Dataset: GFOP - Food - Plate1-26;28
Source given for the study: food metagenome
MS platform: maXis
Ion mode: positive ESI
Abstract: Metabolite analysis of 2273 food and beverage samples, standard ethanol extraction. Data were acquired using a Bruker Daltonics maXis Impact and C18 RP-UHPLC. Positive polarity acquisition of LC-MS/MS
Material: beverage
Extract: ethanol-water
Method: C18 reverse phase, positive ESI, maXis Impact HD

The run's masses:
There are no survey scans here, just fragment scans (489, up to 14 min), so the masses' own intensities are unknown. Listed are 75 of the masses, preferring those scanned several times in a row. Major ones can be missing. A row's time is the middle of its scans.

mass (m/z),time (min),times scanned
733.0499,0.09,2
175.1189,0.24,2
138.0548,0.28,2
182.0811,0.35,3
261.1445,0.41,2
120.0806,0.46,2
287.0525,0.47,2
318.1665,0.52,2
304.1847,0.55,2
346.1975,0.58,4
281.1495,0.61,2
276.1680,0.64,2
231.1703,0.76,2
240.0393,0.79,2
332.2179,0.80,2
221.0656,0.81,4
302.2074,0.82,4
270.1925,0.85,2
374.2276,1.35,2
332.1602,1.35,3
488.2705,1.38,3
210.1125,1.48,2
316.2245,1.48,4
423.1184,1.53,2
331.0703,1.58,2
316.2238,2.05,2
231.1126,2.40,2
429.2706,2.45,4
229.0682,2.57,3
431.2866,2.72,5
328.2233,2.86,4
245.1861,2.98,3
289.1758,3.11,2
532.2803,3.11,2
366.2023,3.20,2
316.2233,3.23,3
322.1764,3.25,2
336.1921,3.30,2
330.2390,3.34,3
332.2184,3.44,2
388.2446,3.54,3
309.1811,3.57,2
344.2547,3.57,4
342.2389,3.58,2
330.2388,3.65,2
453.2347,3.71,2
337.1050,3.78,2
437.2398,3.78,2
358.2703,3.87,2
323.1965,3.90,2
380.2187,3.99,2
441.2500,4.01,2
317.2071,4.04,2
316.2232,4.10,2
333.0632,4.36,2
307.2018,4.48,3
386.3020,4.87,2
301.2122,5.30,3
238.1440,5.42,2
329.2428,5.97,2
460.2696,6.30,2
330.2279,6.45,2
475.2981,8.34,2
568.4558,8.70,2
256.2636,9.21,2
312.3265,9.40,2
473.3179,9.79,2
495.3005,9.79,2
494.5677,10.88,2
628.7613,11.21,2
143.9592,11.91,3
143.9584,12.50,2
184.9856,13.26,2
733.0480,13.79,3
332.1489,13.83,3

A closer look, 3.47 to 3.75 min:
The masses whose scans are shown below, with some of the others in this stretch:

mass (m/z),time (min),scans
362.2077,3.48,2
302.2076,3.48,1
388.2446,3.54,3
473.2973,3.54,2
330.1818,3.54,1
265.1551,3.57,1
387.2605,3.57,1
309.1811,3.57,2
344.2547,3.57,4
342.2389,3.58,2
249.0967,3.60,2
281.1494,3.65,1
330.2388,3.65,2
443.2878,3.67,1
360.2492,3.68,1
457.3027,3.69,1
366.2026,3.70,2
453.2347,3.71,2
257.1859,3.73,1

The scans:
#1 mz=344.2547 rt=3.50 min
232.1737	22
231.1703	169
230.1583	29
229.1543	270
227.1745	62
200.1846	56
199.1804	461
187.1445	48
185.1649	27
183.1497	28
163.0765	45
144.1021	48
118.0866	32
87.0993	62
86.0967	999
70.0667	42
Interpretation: Likely formula C17H33N3O4 ([M+H]+, ion C17H34N3O4+). (p = 0.95).
Possible structures for C17H33N3O4 [M+H]+ (probability): Ile-Ile-Val, CCC(C)C(N)C(=O)NC(C(=O)NC(C(=O)O)C(C)C)C(C)CC: 18% | Leu-Ile-Val, CCC(C)C(NC(=O)C(N)CC(C)C)C(=O)NC(C(=O)O)C(C)C: 7% | Ile-Leu-Val, CCC(C)C(N)C(=O)NC(CC(C)C)C(=O)NC(C(=O)O)C(C)C: 7% | Leu-Leu-Val, CC(C)CC(N)C(=O)NC(CC(C)C)C(=O)NC(C(=O)O)C(C)C: 5% | other: 63%
Annotated peaks: m/z 231.1703 C11H23N2O3+ | m/z 229.1543 C11H21N2O3+ | m/z 227.1745 C12H23N2O2+ | m/z 199.1804 C11H23N2O+ | m/z 187.1445 C9H19N2O2+ | m/z 144.1021 C7H14NO2+ | m/z 86.0967 C5H12N+

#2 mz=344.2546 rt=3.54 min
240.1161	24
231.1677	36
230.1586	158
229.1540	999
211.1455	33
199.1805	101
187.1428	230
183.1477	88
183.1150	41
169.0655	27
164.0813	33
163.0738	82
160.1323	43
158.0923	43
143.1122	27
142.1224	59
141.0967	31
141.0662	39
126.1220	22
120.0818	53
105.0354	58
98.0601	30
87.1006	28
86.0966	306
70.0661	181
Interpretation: Likely formula C17H33N3O4 ([M+H]+, ion C17H34N3O4+). (p = 0.76).
Annotated peaks: m/z 229.1540 C11H21N2O3+ | m/z 199.1805 C11H23N2O+ | m/z 160.1323 C8H18NO2+ | m/z 158.0923 C6H12N3O2+ | m/z 142.1224 C8H16NO+ | m/z 86.0966 C5H12N+

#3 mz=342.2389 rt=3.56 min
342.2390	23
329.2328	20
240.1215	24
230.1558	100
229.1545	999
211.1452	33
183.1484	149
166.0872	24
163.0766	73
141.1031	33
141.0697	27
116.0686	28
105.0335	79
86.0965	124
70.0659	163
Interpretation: Likely formula C17H31N3O4 ([M+H]+, ion C17H32N3O4+). (p = 0.92). Likely class: Carboxylic acids and derivatives. A better scan would help confirm this.
Annotated peaks: m/z 342.2390 C17H32N3O4+ precursor | m/z 229.1545 C11H21N2O3+ | m/z 183.1484 C10H19N2O+ | m/z 105.0335 C7H5O+ | m/z 86.0965 C5H12N+ | m/z 70.0659 C4H8N+

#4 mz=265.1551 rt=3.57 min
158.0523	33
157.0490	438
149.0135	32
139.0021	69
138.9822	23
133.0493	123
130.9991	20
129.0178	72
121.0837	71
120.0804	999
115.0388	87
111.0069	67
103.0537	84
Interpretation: Likely formula C14H20N2O3 ([M+H]+, ion C14H21N2O3+). (p = 0.94). Likely class: Carboxylic acids and derivatives.
Annotated peaks: m/z 120.0804 C8H10N+ | m/z 115.0388 C5H7O3+ | m/z 111.0069 C5H3O3+ | m/z 103.0537 C8H7+

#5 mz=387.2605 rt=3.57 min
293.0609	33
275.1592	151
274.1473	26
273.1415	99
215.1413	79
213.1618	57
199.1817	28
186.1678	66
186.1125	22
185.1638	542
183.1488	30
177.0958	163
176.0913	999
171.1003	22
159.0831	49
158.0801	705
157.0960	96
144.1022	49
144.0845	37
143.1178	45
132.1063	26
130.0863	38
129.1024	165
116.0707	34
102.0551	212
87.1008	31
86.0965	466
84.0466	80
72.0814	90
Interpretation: Best ion formula, uncertain: C18H35N4O5+. (p = 0.55).
Annotated peaks: m/z 275.1592 C12H23N2O5+ | m/z 185.1638 C10H21N2O+ | m/z 176.0913 C7H14NO4+ | m/z 144.1022 C7H14NO2+ | m/z 143.1178 C7H15N2O+ | m/z 129.1024 C6H13N2O+ | m/z 102.0551 C4H8NO2+ | m/z 86.0965 C5H12N+ | m/z 72.0814 C4H10N+

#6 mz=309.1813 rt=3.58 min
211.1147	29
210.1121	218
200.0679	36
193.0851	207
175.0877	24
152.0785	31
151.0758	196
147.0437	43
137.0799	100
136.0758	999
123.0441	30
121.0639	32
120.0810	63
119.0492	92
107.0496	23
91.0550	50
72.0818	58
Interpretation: Likely formula C16H24N2O4 ([M+H]+, ion C16H25N2O4+). (p = 0.98). Likely class: Carboxylic acids and derivatives.
Possible structures for C16H24N2O4 [M+H]+ (probability): CCOC(=O)C(Cc1ccc(O)cc1)NC(=O)C(N)C(C)C (in silico): 20% | other: 80%
Annotated peaks: m/z 210.1121 C11H16NO3+ (loss of C5H9NO) | m/z 193.0851 C11H13O3+ | m/z 151.0758 C9H11O2+ | m/z 147.0437 C9H7O2+ | m/z 136.0758 C8H10NO+ | m/z 120.0810 C8H10N+ | m/z 119.0492 C8H7O+ | m/z 91.0550 C7H7+

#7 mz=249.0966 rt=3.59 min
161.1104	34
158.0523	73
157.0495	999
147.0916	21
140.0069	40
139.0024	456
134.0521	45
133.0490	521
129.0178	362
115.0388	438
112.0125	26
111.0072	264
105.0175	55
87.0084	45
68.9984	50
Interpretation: Likely formula C10H16O7 ([M+H]+, ion C10H17O7+). (p = 1.00). Likely class: Carboxylic acids and derivatives.
Possible structures for C10H16O7 [M+H]+ (probability): 5-ethoxy-3-ethoxycarbonyl-3-hydroxy-5-oxopentanoic acid, CCOC(=O)CC(O)(CC(=O)O)C(=O)OCC: 18% | CCOC(=O)CC(O)(CC(=O)OCC)C(=O)O: 12% | 2-ethoxy-2-(2-ethoxy-2-oxoethyl)butanedioic acid, CCOC(=O)CC(CC(=O)O)(OCC)C(=O)O: 3% | other: 67%
Annotated peaks: m/z 157.0495 C7H9O4+ (loss of C3H8O3) | m/z 133.0490 C5H9O4+ | m/z 129.0178 C5H5O4+ | m/z 115.0388 C5H7O3+ | m/z 111.0072 C5H3O3+ | m/z 105.0175 C3H5O4+ | m/z 87.0084 C3H3O3+

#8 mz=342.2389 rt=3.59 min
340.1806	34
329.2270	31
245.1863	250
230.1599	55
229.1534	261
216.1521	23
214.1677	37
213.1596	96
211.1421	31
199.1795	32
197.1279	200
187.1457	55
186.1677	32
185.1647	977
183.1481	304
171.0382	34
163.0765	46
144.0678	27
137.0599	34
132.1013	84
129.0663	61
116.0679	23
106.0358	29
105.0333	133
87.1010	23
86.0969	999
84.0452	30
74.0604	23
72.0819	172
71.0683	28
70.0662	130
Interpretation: Likely formula C17H31N3O4 ([M+H]+, ion C17H32N3O4+). (p = 0.94). Likely class: Carboxylic acids and derivatives.
Annotated peaks: m/z 245.1863 C12H25N2O3+ (loss of C5H7NO) | m/z 213.1596 C11H21N2O2+ | m/z 197.1279 C10H17N2O2+ | m/z 185.1647 C10H21N2O+ | m/z 132.1013 C6H14NO2+ | m/z 129.0663 C5H9N2O2+ | m/z 105.0333 C7H5O+ | m/z 86.0969 C5H12N+

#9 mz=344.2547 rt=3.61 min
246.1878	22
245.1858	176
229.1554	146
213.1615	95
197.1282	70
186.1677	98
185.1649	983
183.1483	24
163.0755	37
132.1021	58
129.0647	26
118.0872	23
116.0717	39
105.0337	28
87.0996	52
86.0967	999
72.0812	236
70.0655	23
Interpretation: Likely formula C17H33N3O4 ([M+H]+, ion C17H34N3O4+). (p = 0.97). Likely class: Polypeptides.
Possible structures for C17H33N3O4 [M+H]+ (probability): Val-Ile-Ile, CCC(C)C(NC(=O)C(NC(=O)C(N)C(C)C)C(C)CC)C(=O)O: 6% | Val-Ile-Leu, CCC(C)C(NC(=O)C(N)C(C)C)C(=O)NC(CC(C)C)C(=O)O: 4% | Val-Leu-Ile, CCC(C)C(NC(=O)C(CC(C)C)NC(=O)C(N)C(C)C)C(=O)O: 3% | other: 87%
Annotated peaks: m/z 245.1858 C12H25N2O3+ (loss of C5H9NO) | m/z 229.1554 C11H21N2O3+ | m/z 197.1282 C10H17N2O2+ | m/z 185.1649 C10H21N2O+ | m/z 132.1021 C6H14NO2+ | m/z 86.0967 C5H12N+ | m/z 72.0812 C4H10N+

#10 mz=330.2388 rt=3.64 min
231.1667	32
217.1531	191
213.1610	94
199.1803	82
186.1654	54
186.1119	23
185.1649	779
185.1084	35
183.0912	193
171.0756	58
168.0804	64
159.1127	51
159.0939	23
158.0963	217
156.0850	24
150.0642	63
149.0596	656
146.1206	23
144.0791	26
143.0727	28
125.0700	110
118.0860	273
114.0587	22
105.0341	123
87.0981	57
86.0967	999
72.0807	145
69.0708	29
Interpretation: [M+H]+ of C16H31N3O4; a weak lead is Ile-Val-Val, CCC(C)C(N)C(=O)NC(C(=O)NC(C(=O)O)C(C)C)C(C)C or something close to it. (p = 0.51). Likely class: Polypeptides.
Possible structures for C16H31N3O4 [M+H]+ (probability): Ile-Val-Val, CCC(C)C(N)C(=O)NC(C(=O)NC(C(=O)O)C(C)C)C(C)C: 24% | Leu-Val-Val, CC(C)CC(N)C(=O)NC(C(=O)NC(C(=O)O)C(C)C)C(C)C: 12% | other: 64%
Annotated peaks: m/z 199.1803 C11H23N2O+ | m/z 185.1649 C10H21N2O+ | m/z 171.0756 C7H11N2O3+ | m/z 168.0804 C12H10N+ | m/z 159.1127 C7H15N2O2+ | m/z 158.0963 C11H12N+ | m/z 149.0596 C9H9O2+ | m/z 125.0700 C6H9N2O+ | m/z 118.0860 C5H12NO2+ | m/z 105.0341 C7H5O+ | m/z 86.0967 C5H12N+ | m/z 72.0807 C4H10N+

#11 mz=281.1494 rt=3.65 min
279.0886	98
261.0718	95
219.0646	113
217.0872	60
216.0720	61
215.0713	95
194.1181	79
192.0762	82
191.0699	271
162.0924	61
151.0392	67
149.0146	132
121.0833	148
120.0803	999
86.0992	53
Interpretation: By mass alone: 120.0803 C8H10N+. Commonly read as 120.0803 (phenylalanine immonium), though other structures fit. Tentative formulas, best first: C14H21N2O4+, score 0.26.

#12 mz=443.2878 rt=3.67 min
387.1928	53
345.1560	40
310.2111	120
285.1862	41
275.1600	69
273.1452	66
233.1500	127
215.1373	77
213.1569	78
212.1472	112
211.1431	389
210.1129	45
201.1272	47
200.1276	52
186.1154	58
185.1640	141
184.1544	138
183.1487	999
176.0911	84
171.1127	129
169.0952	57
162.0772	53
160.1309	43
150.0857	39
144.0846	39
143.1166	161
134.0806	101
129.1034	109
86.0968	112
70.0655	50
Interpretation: By mass alone: 171.1127 C8H15N2O2+, 162.0772 C7H8N5+, 134.0806 C5H12NO3+, 86.0968 C5H12N+.

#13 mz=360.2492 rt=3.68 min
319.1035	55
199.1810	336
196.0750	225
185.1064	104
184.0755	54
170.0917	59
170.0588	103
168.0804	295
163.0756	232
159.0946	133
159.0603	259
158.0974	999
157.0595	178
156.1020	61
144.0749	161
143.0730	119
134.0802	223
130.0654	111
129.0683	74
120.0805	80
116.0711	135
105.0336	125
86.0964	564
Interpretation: By mass alone: 170.0917 C7H12N3O2+, 156.1020 C8H14NO2+, 130.0654 C9H8N+, 120.0805 C8H10N+, 116.0711 C5H10NO2+, 86.0964 C5H12N+.

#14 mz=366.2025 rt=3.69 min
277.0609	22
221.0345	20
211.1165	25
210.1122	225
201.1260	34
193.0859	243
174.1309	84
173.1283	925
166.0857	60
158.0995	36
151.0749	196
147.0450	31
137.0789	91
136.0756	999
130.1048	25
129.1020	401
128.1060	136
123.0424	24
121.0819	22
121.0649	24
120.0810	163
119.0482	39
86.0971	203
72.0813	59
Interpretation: Likely formula C18H27N3O5 ([M+H]+, ion C18H28N3O5+). (p = 0.94).
Possible structures for C18H27N3O5 [M+H]+ (probability): Ala-Tyr-Leu, CC(C)CC(NC(=O)C(Cc1ccc(O)cc1)NC(=O)C(C)N)C(=O)O: 5% | Ala-Tyr-Ile, CCC(C)C(NC(=O)C(Cc1ccc(O)cc1)NC(=O)C(C)N)C(=O)O: 4% | Tyr-Ala-Leu, CC(C)CC(NC(=O)C(C)NC(=O)C(N)Cc1ccc(O)cc1)C(=O)O: 4% | other: 87%
Annotated peaks: m/z 210.1122 C11H16NO3+ | m/z 193.0859 C11H13O3+ | m/z 173.1283 C8H17N2O2+ | m/z 166.0857 C9H12NO2+ | m/z 151.0749 C9H11O2+ | m/z 136.0756 C8H10NO+ | m/z 129.1020 C6H13N2O+ | m/z 128.1060 C7H14NO+ | m/z 120.0810 C8H10N+ | m/z 86.0971 C5H12N+ | m/z 72.0813 C4H10N+

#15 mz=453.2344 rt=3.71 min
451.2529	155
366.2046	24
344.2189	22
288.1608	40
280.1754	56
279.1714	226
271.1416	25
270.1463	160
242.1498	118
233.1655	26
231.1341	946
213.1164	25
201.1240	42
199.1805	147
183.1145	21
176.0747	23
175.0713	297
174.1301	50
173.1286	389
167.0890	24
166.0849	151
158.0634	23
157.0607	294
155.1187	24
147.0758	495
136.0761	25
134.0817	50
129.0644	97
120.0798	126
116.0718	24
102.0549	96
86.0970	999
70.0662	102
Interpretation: Likely formula C21H32N4O7 ([M+H]+, ion C21H33N4O7+). (p = 0.97). Likely class: Polypeptides.
Possible structures for C21H32N4O7 [M+H]+ (probability): CC(C)CC(NC(=O)C(CO)NC(=O)C(N)CO)C(=O)NC(Cc1ccccc1)C(=O)O (in silico): 7% | CCC(C)C(NC(=O)C(CO)NC(=O)C(N)CO)C(=O)NC(Cc1ccccc1)C(=O)O (in silico): 6% | other: 87%
Annotated peaks: m/z 270.1463 C14H22O5+• | m/z 242.1498 C11H20N3O3+ | m/z 231.1341 C10H19N2O4+ | m/z 201.1240 C9H17N2O3+ | m/z 199.1805 C11H23N2O+ | m/z 175.0713 C6H11N2O4+ | m/z 173.1286 C8H17N2O2+ | m/z 166.0849 C7H10N4O+• | m/z 157.0607 C6H9N2O3+ | m/z 147.0758 C5H11N2O3+ | m/z 134.0817 C5H12NO3+ | m/z 120.0798 C8H10N+ | m/z 102.0549 C4H8NO2+ | m/z 86.0970 C5H12N+

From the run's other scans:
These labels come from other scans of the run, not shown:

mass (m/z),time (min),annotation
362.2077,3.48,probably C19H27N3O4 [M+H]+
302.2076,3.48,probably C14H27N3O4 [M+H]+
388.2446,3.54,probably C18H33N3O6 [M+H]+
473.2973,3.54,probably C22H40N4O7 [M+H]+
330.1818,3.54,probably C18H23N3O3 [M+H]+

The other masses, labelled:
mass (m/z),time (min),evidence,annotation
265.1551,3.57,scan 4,probably C14H20N2O3 [M+H]+
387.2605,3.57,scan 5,tentatively C18H35N4O5+
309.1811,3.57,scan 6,probably C16H24N2O4 [M+H]+
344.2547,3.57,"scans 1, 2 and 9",probably C17H33N3O4 [M+H]+
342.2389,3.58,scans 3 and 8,probably C17H31N3O4 [M+H]+
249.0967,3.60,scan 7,probably C10H16O7 [M+H]+
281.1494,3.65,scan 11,unassigned
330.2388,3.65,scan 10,"tentatively Ile-Val-Val or an isomer, C16H31N3O4 [M+H]+"
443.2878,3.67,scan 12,unassigned
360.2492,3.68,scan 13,unassigned
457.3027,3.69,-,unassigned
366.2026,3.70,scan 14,probably C18H27N3O5 [M+H]+
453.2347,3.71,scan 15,probably C21H32N4O7 [M+H]+
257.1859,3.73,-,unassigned